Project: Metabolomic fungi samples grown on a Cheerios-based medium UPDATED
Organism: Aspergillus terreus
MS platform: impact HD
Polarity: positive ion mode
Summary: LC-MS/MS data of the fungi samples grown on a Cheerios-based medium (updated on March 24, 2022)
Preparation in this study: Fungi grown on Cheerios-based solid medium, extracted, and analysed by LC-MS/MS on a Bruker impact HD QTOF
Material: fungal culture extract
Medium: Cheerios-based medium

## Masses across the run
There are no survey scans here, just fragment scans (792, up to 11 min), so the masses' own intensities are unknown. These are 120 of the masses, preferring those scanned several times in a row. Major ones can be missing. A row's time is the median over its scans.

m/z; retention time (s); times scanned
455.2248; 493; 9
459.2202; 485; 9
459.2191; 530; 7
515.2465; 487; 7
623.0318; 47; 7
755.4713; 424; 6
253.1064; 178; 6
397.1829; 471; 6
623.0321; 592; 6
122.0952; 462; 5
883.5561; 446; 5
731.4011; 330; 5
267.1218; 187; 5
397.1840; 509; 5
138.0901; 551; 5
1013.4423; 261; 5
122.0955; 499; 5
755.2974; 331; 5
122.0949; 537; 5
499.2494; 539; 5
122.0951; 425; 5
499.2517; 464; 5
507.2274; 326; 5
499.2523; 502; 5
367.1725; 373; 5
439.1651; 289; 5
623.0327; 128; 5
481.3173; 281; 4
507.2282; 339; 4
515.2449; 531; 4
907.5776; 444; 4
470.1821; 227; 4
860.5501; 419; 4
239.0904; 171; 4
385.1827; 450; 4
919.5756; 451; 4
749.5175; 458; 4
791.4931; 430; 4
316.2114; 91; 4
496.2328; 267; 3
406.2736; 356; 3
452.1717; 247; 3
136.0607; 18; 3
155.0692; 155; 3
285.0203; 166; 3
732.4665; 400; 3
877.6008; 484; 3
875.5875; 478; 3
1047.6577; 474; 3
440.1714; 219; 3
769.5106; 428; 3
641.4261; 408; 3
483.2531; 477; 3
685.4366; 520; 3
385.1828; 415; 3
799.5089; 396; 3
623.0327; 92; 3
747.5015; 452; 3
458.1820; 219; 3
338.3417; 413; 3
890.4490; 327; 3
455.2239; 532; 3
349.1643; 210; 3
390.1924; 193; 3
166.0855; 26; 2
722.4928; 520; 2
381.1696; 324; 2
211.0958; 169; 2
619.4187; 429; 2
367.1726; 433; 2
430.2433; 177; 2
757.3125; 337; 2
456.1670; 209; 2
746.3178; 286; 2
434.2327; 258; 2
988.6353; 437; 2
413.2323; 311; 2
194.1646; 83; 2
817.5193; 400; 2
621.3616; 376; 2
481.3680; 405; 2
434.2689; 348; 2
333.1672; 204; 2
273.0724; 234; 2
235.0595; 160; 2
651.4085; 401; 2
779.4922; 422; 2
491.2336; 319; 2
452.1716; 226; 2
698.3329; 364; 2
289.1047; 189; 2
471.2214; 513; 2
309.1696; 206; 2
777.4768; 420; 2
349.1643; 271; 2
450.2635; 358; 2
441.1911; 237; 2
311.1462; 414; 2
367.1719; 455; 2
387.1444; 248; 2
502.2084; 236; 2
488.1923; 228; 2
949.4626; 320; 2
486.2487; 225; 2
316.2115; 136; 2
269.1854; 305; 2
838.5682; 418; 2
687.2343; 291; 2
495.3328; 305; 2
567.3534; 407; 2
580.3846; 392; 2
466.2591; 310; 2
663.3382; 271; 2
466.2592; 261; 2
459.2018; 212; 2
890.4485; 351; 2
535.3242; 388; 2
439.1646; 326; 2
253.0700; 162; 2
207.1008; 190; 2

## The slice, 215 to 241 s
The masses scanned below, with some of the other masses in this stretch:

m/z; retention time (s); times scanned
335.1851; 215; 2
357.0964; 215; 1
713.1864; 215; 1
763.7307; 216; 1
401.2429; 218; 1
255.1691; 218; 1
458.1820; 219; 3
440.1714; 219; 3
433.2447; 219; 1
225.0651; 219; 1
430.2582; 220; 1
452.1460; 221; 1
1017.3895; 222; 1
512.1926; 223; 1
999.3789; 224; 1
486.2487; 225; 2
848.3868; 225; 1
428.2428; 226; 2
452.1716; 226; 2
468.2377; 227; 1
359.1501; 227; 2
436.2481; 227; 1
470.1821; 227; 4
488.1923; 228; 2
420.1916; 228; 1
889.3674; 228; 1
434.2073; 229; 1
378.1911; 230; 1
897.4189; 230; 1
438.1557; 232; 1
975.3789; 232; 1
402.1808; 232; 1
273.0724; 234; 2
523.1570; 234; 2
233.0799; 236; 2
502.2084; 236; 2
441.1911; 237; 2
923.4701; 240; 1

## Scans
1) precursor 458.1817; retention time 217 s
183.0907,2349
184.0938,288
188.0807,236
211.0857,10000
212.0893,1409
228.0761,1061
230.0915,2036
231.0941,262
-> Composition C25H24N5O4+; not identified further. Likely class: Diazanaphthalenes.
Peaks:
- 183.0907 C12H11N2+
- 211.0857 C13H11N2O+
- 228.0761 C12H10N3O2+
- 230.0915 C12H12N3O2+

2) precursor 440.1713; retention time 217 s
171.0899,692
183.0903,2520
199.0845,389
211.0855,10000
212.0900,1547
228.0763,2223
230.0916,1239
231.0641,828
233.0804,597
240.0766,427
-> Composition C25H22N5O3+; not identified further.
Peaks:
- 171.0899 C11H11N2+
- 183.0903 C12H11N2+
- 211.0855 C13H11N2O+
- 228.0763 C12H10N3O2+
- 230.0916 C12H12N3O2+
- 233.0804 C14H9N4+
- 240.0766 C13H10N3O2+

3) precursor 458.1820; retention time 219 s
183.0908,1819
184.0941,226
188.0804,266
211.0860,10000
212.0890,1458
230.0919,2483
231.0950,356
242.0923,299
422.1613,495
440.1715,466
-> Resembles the [M+H]+ spectrum of Fumiquinazoline a (CC1NC2N(C1=O)c1ccccc1C2(O)CC1C(=O)NC(C)c2nc3ccccc3c(=O)n21, m/z 446.1823); the precursor differs by +C. (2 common, 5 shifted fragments) Formula C25H23N5O4, [M+H]+. The scaffold is a hypothesis.
Peaks:
- 183.0908 C12H11N2+
- 188.0804 C10H10N3O+
- 211.0860 C13H11N2O+
- 230.0919 C12H12N3O2+
- 242.0923 C13H12N3O2+
- 422.1613 C25H20N5O2+ (loss of 2 H2O)
- 440.1715 C25H22N5O3+ (loss of H2O)

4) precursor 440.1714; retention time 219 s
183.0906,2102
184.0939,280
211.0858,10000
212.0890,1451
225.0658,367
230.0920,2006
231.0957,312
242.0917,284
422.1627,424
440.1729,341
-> Comes out with scan 3, and together they fit one molecule, C25H23N5O4, as [M+H]+ there and [M+H-H2O]+ here. So this ion is probably C25H22N5O3+.
Peaks:
- 183.0906 C12H11N2+
- 211.0858 C13H11N2O+
- 230.0920 C12H12N3O2+
- 422.1627 C25H20N5O2+ (loss of H2O)
- 440.1729 precursor

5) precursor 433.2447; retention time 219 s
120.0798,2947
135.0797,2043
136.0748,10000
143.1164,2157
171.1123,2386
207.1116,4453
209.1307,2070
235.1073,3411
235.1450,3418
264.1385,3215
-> Ion C22H33N4O5+, likely [M+H]+ of C22H32N4O5; structure open. This scan alone may not settle the call.
Ranked candidates for C22H32N4O5 [M+H]+:
- 0.07 CC1NC(=O)C(Cc2ccc(O)cc2)NC(=O)C(C(C)C)NC(=O)C(C(C)C)NC1=O (in silico)
- 0.06 CC1NC(=O)C(C(C)C)NC(=O)C(C(C)C)NC(=O)C(Cc2ccc(O)cc2)NC1=O (in silico)
- 0.87 something else
Peaks:
- 120.0798 C8H10N+
- 135.0797 C9H11O+
- 136.0748 C8H10NO+
- 143.1164 C7H15N2O+
- 171.1123 C8H15N2O2+
- 207.1116 C11H15N2O2+
- 209.1307 C16H17+
- 235.1073 C12H15N2O3+
- 235.1450 C13H19N2O2+

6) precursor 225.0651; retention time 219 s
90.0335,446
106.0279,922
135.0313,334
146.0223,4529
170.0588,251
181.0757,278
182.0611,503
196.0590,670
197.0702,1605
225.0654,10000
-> Composition C13H9N2O2+; not identified further.
Peaks:
- 90.0335 C6H4N+
- 106.0279 C6H4NO+
- 170.0588 C11H8NO+ (loss of C2HNO)
- 181.0757 C12H9N2+ (loss of CO2)
- 197.0702 C12H9N2O+ (loss of CO)
- 225.0654 precursor

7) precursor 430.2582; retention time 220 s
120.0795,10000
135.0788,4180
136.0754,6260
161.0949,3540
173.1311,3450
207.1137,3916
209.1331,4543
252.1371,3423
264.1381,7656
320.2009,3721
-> Tentative composition C25H36NO5+.
Peaks:
- 120.0795 C8H10N+
- 135.0788 C9H11O+
- 136.0754 C8H10NO+
- 161.0949 C11H13O+
- 173.1311 C13H17+
- 209.1331 C16H17+
- 252.1371 C17H18NO+
- 320.2009 C22H26NO+

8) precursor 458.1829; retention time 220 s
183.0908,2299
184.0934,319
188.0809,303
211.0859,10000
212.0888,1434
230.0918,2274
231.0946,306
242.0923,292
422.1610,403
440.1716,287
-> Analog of Fumiquinazoline a (CC1NC2N(C1=O)c1ccccc1C2(O)CC1C(=O)NC(C)c2nc3ccccc3c(=O)n21); mass difference +12.0000, +C. 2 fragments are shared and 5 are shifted. That gives C25H23N5O4 ([M+H]+). The formula is firmer than the structure.
Peaks:
- 183.0908 C12H11N2+
- 188.0809 C10H10N3O+
- 211.0859 C13H11N2O+
- 230.0918 C12H12N3O2+
- 242.0923 C13H12N3O2+
- 422.1610 C25H20N5O2+ (loss of 2 H2O)
- 440.1716 C25H22N5O3+ (loss of H2O)

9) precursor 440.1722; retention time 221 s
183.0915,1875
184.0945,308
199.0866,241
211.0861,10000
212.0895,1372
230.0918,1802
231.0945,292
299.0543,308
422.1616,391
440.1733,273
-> Elutes with scan 3, and together they fit one molecule, C25H23N5O4, as [M+H]+ there and [M+H-H2O]+ here. So this ion is probably C25H22N5O3+.
Peaks:
- 183.0915 C12H11N2+
- 211.0861 C13H11N2O+
- 230.0918 C12H12N3O2+
- 440.1733 precursor

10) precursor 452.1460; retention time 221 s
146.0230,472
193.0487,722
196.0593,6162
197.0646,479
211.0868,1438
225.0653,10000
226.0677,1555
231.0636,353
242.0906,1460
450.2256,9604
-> Tentative composition C23H22N3O7+. Likely class: Benzene and substituted derivatives.
Ranked candidates for C23H21N3O7 [M+H]+:
- 0.05 COC(=O)c1cc(O)c(OC)c(OC)c1NC(=O)c1ccccc1NC(=O)c1cccnc1 (in silico)
- 0.05 COC(=O)c1c(O)cc(OC)c(OC)c1NC(=O)c1ccccc1NC(=O)c1cccnc1 (in silico)
- 0.04 COc1cc(C(=O)O)c(NC(=O)c2ccccc2NC(=O)c2cccnc2)c(OC)c1OC (in silico)
- 0.86 something else
Peaks:
- 193.0487 C10H9O4+
- 196.0593 C9H10NO4+
- 211.0868 C13H11N2O+
- 225.0653 C13H9N2O2+
- 242.0906 C13H12N3O2+

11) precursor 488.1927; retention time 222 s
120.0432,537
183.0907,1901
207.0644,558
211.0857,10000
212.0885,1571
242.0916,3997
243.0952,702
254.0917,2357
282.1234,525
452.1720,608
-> Ion C26H26N5O5+, likely [M+H]+ of C26H25N5O5; structure open. Likely class: Diazanaphthalenes.
Peaks:
- 120.0432 C7H6NO+
- 183.0907 C12H11N2+
- 211.0857 C13H11N2O+
- 242.0916 C13H12N3O2+
- 254.0917 C14H12N3O2+
- 282.1234 C16H16N3O2+
- 452.1720 C26H22N5O3+ (loss of 2 H2O)

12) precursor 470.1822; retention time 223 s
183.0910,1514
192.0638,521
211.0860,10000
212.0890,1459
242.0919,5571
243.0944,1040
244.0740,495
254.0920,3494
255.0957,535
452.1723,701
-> Elutes with scan 11, and together they fit one molecule, C26H25N5O5, as [M+H]+ there and [M+H-H2O]+ here. That would make the ion C26H24N5O4+.
Ranked candidates for C26H23N5O4 [M+H]+:
- 0.23 Fumiquinazoline K, CN1C(=O)C2CC3(O)c4ccccc4N4C(=O)C5(CC5)N(CC1c1nc5ccccc5c(=O)n12)C43
- 0.03 C=C1c2nc3ccccc3c(=O)n2C(CC2(O)c3ccccc3N3C(=O)C4(CC4)NC32)C(=O)N1C (in silico)
- 0.74 something else
Peaks:
- 183.0910 C12H11N2+
- 192.0638 C10H10NO3+
- 211.0860 C13H11N2O+
- 242.0919 C13H12N3O2+
- 244.0740 C17H10NO+
- 254.0920 C14H12N3O2+
- 452.1723 C26H22N5O3+ (loss of H2O)

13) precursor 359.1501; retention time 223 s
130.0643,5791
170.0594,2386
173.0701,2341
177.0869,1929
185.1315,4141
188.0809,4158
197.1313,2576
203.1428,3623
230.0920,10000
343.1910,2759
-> Tentative composition C21H19N4O2+.
Ranked candidates for C21H18N4O2 [M+H]+:
- 0.38 Cc1ccc2nc3n(c(=O)c2c1)C(Cc1c[nH]c2ccccc12)C(=O)NC3
- 0.05 Fumiquinazoline F, CC1N=C(O)C(Cc2c[nH]c3ccccc23)n2c1nc1ccccc1c2=O
- 0.57 something else
Peaks:
- 130.0643 C9H8N+
- 170.0594 C11H8NO+
- 173.0701 C10H9N2O+
- 188.0809 C10H10N3O+
- 230.0920 C12H12N3O2+

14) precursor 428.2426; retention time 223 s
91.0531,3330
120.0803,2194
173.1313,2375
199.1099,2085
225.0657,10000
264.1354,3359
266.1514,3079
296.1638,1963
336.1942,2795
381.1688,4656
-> Tentative composition C25H34NO5+. This scan alone may not settle the call.
Ranked candidates for C25H33NO5 [M+H]+:
- 0.22 Cytochalasin Z15, CC(=O)C(O)C(C)CC=CC1C(O)C(C)=C(C)C2C(Cc3ccccc3)NC(=O)C12O
- 0.06 Cytochalasin Z13, CC1=C(C)C2C(Cc3ccccc3)NC(=O)C2(O)C(C=CCC(C)C(=O)C(C)O)C1O
- 0.03 Cytochalasin Z11, C=C1C(C)C2C(Cc3ccccc3)NC(=O)C2(O)C(C=CCC(C)C(=O)C(C)O)C1O
- 0.69 something else
Peaks:
- 91.0531 C7H7+
- 120.0803 C8H10N+
- 173.1313 C13H17+
- 199.1099 C14H15O+
- 264.1354 C18H18NO+
- 266.1514 C18H20NO+
- 296.1638 C19H22NO2+
- 336.1942 C22H26NO2+ (loss of C3H8O3)

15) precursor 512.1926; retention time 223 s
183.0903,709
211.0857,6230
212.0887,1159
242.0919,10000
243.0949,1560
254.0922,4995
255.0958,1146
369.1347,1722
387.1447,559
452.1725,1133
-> Ion C28H26N5O5+, likely [M+H]+ of C28H25N5O5; structure open.
Ranked candidates:
- 0.07 CC(=O)OC1(CC2C(=O)N(C)C(C)(O)c3nc4ccccc4c(=O)n32)c2ccccc2N2C(=O)C3(CC3)NC21 as [M+H-H2O]+ (in silico)
- 0.05 Fumiquinazoline P, C=C1c2nc3ccccc3c(=O)n2C(CC2(O)c3ccccc3N3C(=O)C4(CC4)N(C(C)=O)C32)C(=O)N1C as [M+H]+
- 0.04 Fumiquinazoline N, CC(=O)N1C2N(C(=O)C13CC3)c1ccccc1C2(O)CC1C(=O)N(C)C(C)(O)c2nc3ccccc3c(=O)n21 as [M+H-H2O]+
- 0.84 something else
Peaks:
- 183.0903 C12H11N2+
- 211.0857 C13H11N2O+
- 242.0919 C13H12N3O2+
- 254.0922 C14H12N3O2+
- 452.1725 C26H22N5O3+ (loss of C2H4O2)

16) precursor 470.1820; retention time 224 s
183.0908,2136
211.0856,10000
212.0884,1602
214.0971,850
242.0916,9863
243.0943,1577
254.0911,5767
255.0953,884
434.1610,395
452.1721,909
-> Appears at about the same time as scan 11, and the two masses fit one molecule, C26H25N5O5, as [M+H]+ there and [M+H-H2O]+ here. The ion is then C26H24N5O4+.
Ranked candidates for C26H23N5O4 [M+H]+:
- 0.24 Fumiquinazoline K, CN1C(=O)C2CC3(O)c4ccccc4N4C(=O)C5(CC5)N(CC1c1nc5ccccc5c(=O)n12)C43
- 0.03 C=C1c2nc3ccccc3c(=O)n2C(CC2(O)c3ccccc3N3C(=O)C4(CC4)NC32)C(=O)N1C (in silico)
- 0.73 something else
Peaks:
- 183.0908 C12H11N2+
- 211.0856 C13H11N2O+
- 214.0971 C12H12N3O+
- 242.0916 C13H12N3O2+
- 254.0911 C14H12N3O2+
- 452.1721 C26H22N5O3+ (loss of H2O)

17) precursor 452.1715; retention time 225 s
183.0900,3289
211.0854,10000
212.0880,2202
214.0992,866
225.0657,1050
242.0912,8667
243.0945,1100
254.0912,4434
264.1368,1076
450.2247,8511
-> Elutes with scan 11, and the two masses fit one molecule, C26H25N5O5, as [M+H]+ there and [M+H-2H2O]+ here. The ion is then C26H22N5O3+.
Peaks:
- 183.0900 C12H11N2+
- 211.0854 C13H11N2O+
- 225.0657 C13H9N2O2+
- 242.0912 C13H12N3O2+
- 254.0912 C14H12N3O2+
- 264.1368 C18H18NO+

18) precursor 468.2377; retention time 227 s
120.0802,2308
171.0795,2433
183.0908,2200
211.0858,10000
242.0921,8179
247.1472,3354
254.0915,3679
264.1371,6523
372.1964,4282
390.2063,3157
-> Low-mass fragments fit 120.0802 C8H10N+. Commonly read as 120.0802 (phenylalanine immonium), though other structures fit. Formula: undetermined. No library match.

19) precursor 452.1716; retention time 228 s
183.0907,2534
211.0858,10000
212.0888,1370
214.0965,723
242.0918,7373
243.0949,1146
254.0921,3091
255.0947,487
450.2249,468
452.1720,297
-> Comes out with scan 11, and together they fit one molecule, C26H25N5O5, as [M+H]+ there and [M+H-2H2O]+ here. So this ion is probably C26H22N5O3+.
Peaks:
- 183.0907 C12H11N2+
- 211.0858 C13H11N2O+
- 214.0965 C12H12N3O+
- 242.0918 C13H12N3O2+
- 254.0921 C14H12N3O2+
- 452.1720 precursor

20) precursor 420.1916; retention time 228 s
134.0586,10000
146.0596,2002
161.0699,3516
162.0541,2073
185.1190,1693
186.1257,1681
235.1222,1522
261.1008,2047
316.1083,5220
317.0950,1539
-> Tentative composition C24H26N3O4+.
Ranked candidates for C24H25N3O4 [M+H]+:
- 0.21 C=CC(C)(C)C1(CC2NC(=O)c3ccccc3N(C)C2=O)C(=O)N(O)c2ccccc21
- 0.79 something else
Peaks:
- 134.0586 C8H8NO+
- 146.0596 C9H8NO+
- 161.0699 C9H9N2O+
- 162.0541 C9H8NO2+
- 185.1190 C13H15N+•
- 186.1257 C13H16N+
- 235.1222 C16H15N2+
- 261.1008 C17H13N2O+

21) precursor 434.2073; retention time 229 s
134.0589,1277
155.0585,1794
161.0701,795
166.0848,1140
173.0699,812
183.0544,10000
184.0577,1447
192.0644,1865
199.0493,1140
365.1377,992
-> Tentative composition C25H28N3O4+.
Ranked candidates for C25H27N3O4 [M+H]+:
- 0.20 CCCC(=O)CC1C(=O)C(=C2Cc3ccccc3N2)C(=N)N1c1cc(OC)cc(OC)c1
- 0.12 COc1cc(OC)cc(N2C(=N)C(=C3Cc4ccccc4N3)C(=O)C2CCCC(C)=O)c1
- 0.68 something else
Peaks:
- 134.0589 C8H8NO+
- 155.0585 C10H7N2+
- 161.0701 C9H9N2O+
- 166.0848 C9H12NO2+
- 173.0699 C10H9N2O+
- 183.0544 C11H7N2O+
- 192.0644 C10H10NO3+
- 199.0493 C11H7N2O2+

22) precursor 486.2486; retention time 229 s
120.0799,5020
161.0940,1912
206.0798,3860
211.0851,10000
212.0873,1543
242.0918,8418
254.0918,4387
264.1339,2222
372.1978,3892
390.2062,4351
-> Low-mass fragments fit 120.0799 C8H10N+. Commonly read as 120.0799 (phenylalanine immonium), though other structures fit. Formula: undetermined. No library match.

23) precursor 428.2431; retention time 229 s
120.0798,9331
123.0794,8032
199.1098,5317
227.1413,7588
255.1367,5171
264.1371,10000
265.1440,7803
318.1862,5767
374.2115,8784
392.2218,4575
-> Ion C25H34NO5+, likely [M+H]+ of C25H33NO5; structure open.
Ranked candidates for C25H33NO5 [M+H]+:
- 0.31 Cytochalasin Z15, CC(=O)C(O)C(C)CC=CC1C(O)C(C)=C(C)C2C(Cc3ccccc3)NC(=O)C12O
- 0.08 Cytochalasin Z13, CC1=C(C)C2C(Cc3ccccc3)NC(=O)C2(O)C(C=CCC(C)C(=O)C(C)O)C1O
- 0.04 Cytochalasin Z11, C=C1C(C)C2C(Cc3ccccc3)NC(=O)C2(O)C(C=CCC(C)C(=O)C(C)O)C1O
- 0.57 something else
Peaks:
- 120.0798 C8H10N+
- 123.0794 C8H11O+
- 199.1098 C14H15O+
- 227.1413 C16H19O+
- 255.1367 C17H19O2+
- 264.1371 C18H18NO+
- 265.1440 C15H21O4+
- 318.1862 C22H24NO+
- 374.2115 C25H28NO2+ (loss of 3 H2O)
- 392.2218 C25H30NO3+ (loss of 2 H2O)

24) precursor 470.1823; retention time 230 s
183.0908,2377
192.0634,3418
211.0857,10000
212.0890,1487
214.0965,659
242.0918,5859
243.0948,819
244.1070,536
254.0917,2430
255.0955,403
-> Elutes with scan 11, and the two masses fit one molecule, C26H25N5O5, as [M+H]+ there and [M+H-H2O]+ here. That would make the ion C26H24N5O4+.
Peaks:
- 183.0908 C12H11N2+
- 211.0857 C13H11N2O+
- 214.0965 C12H12N3O+
- 242.0918 C13H12N3O2+
- 244.1070 C13H14N3O2+
- 254.0917 C14H12N3O2+

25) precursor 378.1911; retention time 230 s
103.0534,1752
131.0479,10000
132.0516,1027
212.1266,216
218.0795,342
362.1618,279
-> Tentative composition C20H28NO6+. This scan alone may not settle the call.
Peaks:
- 103.0534 C8H7+
- 131.0479 C9H7O+

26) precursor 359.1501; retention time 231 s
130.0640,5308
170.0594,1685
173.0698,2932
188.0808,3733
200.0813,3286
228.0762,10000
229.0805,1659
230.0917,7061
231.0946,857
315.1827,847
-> Composition C21H19N4O2+; not identified further. Likely class: Diazanaphthalenes.
Peaks:
- 130.0640 C9H8N+
- 170.0594 C11H8NO+
- 173.0698 C10H9N2O+
- 188.0808 C10H10N3O+
- 200.0813 C11H10N3O+
- 228.0762 C12H10N3O2+
- 230.0917 C12H12N3O2+

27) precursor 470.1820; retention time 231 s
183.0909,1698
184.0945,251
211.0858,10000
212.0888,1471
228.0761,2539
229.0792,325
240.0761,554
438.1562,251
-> Elutes with scan 11, and together they fit one molecule, C26H25N5O5, as [M+H]+ there and [M+H-H2O]+ here. The ion is then C26H24N5O4+.
Peaks:
- 183.0909 C12H11N2+
- 211.0858 C13H11N2O+
- 228.0761 C12H10N3O2+
- 240.0761 C13H10N3O2+

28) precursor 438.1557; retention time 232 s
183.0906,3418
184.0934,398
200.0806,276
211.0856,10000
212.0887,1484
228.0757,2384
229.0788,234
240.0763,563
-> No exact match. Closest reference: BRD-K35234321-001-01-9, CC1C(=O)N2c3ccccc3C3(O)CC4C(=O)NC(C)(c5nc6ccccc6c(=O)n54)N1C23 ([M+H-H2O]+ 426.1561), shifted by +12.0000 (+C). 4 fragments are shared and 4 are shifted. That gives C25H20N5O3+. The formula is firmer than the structure.
Peaks:
- 183.0906 C12H11N2+
- 211.0856 C13H11N2O+
- 228.0757 C12H10N3O2+
- 240.0763 C13H10N3O2+

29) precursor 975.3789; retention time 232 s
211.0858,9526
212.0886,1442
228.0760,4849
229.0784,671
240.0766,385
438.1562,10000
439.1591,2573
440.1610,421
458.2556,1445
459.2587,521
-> Appears at about the same time as scan 11, and the two masses fit one molecule, C26H25N5O5, as [M+H]+ there and [2M+H]+ here. That would make the ion C52H51N10O10+.
Peaks:
- 211.0858 C13H11N2O+
- 228.0760 C12H10N3O2+

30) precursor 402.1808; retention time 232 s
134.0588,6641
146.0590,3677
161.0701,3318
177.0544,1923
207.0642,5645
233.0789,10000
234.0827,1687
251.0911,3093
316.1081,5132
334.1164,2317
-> Mass differences fit C5H8 to 334.1164. Formula candidates: C24H24N3O3+, score 0.54. Top candidate: [M+H]+ of C24H23N3O3. Assuming C24H24N3O3+: assigned ions: 334.1164 C19H16N3O3+, 177.0544 C10H9O3+, 161.0701 C9H9N2O+, 146.0590 C9H8NO+, 134.0588 C8H8NO+. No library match.

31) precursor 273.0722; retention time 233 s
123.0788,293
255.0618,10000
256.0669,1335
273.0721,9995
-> Tentative composition C13H14NaO5+. This scan alone may not settle the call.
Peaks:
- 255.0618 C13H12NaO4+ (loss of H2O)
- 273.0721 precursor

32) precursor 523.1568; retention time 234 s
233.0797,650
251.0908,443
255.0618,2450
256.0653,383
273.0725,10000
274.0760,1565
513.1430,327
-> Likely Citrinin, CC1=C2C(=COC(C)C2C)C(=O)C(C(=O)O)=C1O (C13H14O5, [2M+Na]+). This ion alone may not settle the call.
Peaks:
- 233.0797 C13H13O4+
- 251.0908 C13H15O5+
- 255.0618 C13H12NaO4+

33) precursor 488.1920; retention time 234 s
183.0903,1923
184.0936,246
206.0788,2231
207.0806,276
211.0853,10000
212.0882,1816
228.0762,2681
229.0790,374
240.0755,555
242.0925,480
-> Composition C26H26N5O5+; not identified further.
Peaks:
- 183.0903 C12H11N2+
- 211.0853 C13H11N2O+
- 228.0762 C12H10N3O2+
- 240.0755 C13H10N3O2+
- 242.0925 C13H12N3O2+

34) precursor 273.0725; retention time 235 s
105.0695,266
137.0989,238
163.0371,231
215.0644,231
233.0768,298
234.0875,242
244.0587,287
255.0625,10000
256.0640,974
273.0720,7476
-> Elutes with scan 32, and the two masses fit one molecule, C13H14O5, as [2M+Na]+ there and [M+Na]+ here. So this ion is probably C13H14NaO5+.
Peaks:
- 255.0625 C13H12NaO4+ (loss of H2O)
- 273.0720 precursor

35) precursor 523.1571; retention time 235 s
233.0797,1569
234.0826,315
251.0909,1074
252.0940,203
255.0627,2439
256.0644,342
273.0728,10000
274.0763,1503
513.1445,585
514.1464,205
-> Likely Citrinin, CC1=C2C(=COC(C)C2C)C(=O)C(C(=O)O)=C1O (C13H14O5, [2M+Na]+). Likely class: Benzopyrans. This ion alone may not settle the call.
Peaks:
- 233.0797 C13H13O4+
- 251.0909 C13H15O5+

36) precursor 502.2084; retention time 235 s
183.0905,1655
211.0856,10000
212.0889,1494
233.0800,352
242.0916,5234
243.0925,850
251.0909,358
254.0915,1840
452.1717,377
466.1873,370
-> Ion C27H28N5O5+, likely [M+H]+ of C27H27N5O5; structure open. Likely class: Diazanaphthalenes.
Peaks:
- 183.0905 C12H11N2+
- 211.0856 C13H11N2O+
- 242.0916 C13H12N3O2+
- 254.0915 C14H12N3O2+

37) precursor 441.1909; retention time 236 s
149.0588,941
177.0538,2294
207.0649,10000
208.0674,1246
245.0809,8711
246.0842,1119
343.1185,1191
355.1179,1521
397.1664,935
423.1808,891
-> Ion C25H29O7+, likely [M+H]+ of C25H28O7; structure open.
Ranked candidates for C25H28O7 [M+H]+:
- 0.20 COc1c(C)c2c(c(O)c1CC=C(C)CCC(=O)Oc1ccc(C(C)O)cc1)C(=O)OC2
- 0.80 something else
Peaks:
- 149.0588 C9H9O2+
- 177.0538 C10H9O3+
- 207.0649 C11H11O4+
- 245.0809 C14H13O4+
- 343.1185 C19H19O6+ (loss of C6H10O)
- 355.1179 C20H19O6+ (loss of C5H10O)
- 423.1808 C25H27O6+ (loss of H2O)

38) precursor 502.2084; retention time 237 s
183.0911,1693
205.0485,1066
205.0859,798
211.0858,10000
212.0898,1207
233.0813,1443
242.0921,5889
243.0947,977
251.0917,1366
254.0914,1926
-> Ion C27H28N5O5+, likely [M+H]+ of C27H27N5O5; structure open.
Peaks:
- 183.0911 C12H11N2+
- 205.0859 C12H13O3+
- 211.0858 C13H11N2O+
- 242.0921 C13H12N3O2+
- 254.0914 C14H12N3O2+

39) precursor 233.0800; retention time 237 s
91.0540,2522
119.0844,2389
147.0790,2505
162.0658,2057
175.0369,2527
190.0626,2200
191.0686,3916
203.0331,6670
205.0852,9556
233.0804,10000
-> Elutes with scan 32, and together they fit one molecule, C13H14O5, as [2M+Na]+ there and [M+H-H2O]+ here. That would make the ion C13H13O4+.
Peaks:
- 91.0540 C7H7+
- 119.0844 C9H11+
- 147.0790 C10H11O+ (loss of C3H2O3)
- 162.0658 C10H10O2+•
- 175.0369 C10H7O3+ (loss of C3H6O)
- 190.0626 C11H10O3+•
- 191.0686 C11H11O3+ (loss of C2H2O)
- 203.0331 C11H7O4+ (loss of C2H6)
- 205.0852 C12H13O3+ (loss of CO)
- 233.0804 precursor

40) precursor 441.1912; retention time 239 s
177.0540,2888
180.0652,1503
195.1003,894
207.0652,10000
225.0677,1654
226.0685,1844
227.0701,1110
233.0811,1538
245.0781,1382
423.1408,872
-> Ion C25H29O7+, likely [M+H]+ of C25H28O7; structure open. This scan alone may not settle the call.
Ranked candidates for C25H28O7 [M+H]+:
- 0.16 COc1c(C)c2c(c(O)c1CC=C(C)CCC(=O)Oc1ccc(C(C)O)cc1)C(=O)OC2
- 0.84 something else
Peaks:
- 177.0540 C10H9O3+
- 195.1003 C11H15O3+
- 207.0652 C11H11O4+
- 227.0701 C14H11O3+
- 233.0811 C13H13O4+
- 245.0781 C14H13O4+

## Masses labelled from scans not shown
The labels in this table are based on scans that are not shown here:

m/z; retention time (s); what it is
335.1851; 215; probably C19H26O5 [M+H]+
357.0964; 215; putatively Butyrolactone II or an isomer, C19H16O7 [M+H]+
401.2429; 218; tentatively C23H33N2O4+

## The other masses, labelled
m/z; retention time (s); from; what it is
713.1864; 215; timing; probably [2M+H]+ of the molecule that gives 357.0964 (putatively Butyrolactone II or an isomer)
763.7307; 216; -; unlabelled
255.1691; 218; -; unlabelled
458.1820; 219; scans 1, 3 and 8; probably C25H23N5O4 [M+H]+
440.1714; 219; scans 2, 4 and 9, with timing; probably [M+H-H2O]+ of the molecule that gives 458.1820 (C25H23N5O4)
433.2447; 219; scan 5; probably C22H32N4O5 [M+H]+
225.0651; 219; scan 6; C13H9N2O2+
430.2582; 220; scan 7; tentatively C25H36NO5+
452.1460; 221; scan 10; tentatively C23H22N3O7+
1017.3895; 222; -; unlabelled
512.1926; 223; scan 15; probably C28H25N5O5 [M+H]+
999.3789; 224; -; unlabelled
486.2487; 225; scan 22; unlabelled
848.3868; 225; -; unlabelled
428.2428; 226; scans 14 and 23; probably C25H33NO5 [M+H]+
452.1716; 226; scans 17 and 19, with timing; probably [M+H-2H2O]+ of the molecule that gives 488.1923 (C26H25N5O5)
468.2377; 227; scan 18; unlabelled
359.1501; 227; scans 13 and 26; tentatively C21H19N4O2+
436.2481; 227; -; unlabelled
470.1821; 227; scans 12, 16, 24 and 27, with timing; probably [M+H-H2O]+ of the molecule that gives 488.1923 (C26H25N5O5)
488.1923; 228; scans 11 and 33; probably C26H25N5O5 [M+H]+
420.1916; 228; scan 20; tentatively C24H26N3O4+
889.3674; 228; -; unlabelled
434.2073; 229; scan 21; tentatively C25H28N3O4+
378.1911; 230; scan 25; tentatively C20H28NO6+
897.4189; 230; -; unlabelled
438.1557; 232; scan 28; C25H20N5O3+
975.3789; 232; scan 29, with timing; probably [2M+H]+ of the molecule that gives 488.1923 (C26H25N5O5)
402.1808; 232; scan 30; unlabelled
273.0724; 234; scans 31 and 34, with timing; probably [M+Na]+ of the molecule that gives 523.1570 (likely Citrinin)
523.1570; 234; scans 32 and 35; likely Citrinin, C13H14O5 [2M+Na]+
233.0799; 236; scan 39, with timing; probably [M+H-H2O]+ of the molecule that gives 523.1570 (likely Citrinin)
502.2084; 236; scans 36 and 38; probably C27H27N5O5 [M+H]+
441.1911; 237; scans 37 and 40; probably C25H28O7 [M+H]+
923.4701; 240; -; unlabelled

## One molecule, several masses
- At 215 s, 2 masses probably come from one molecule, putatively Butyrolactone II or an isomer (C19H16O7): 357.0964 [M+H]+ and 713.1864 [2M+H]+.
- At 219 s, 2 masses probably come from one molecule, C25H23N5O4: 458.1820 [M+H]+ and 440.1714 [M+H-H2O]+.
- At 228 s, 4 masses probably come from one molecule, C26H25N5O5: 488.1923 [M+H]+, 470.1821 [M+H-H2O]+, 452.1716 [M+H-2H2O]+ and 975.3789 [2M+H]+.
- At 234 s, 3 masses probably come from one molecule, likely Citrinin (C13H14O5): 523.1570 [2M+Na]+, 273.0724 [M+Na]+ and 233.0799 [M+H-H2O]+.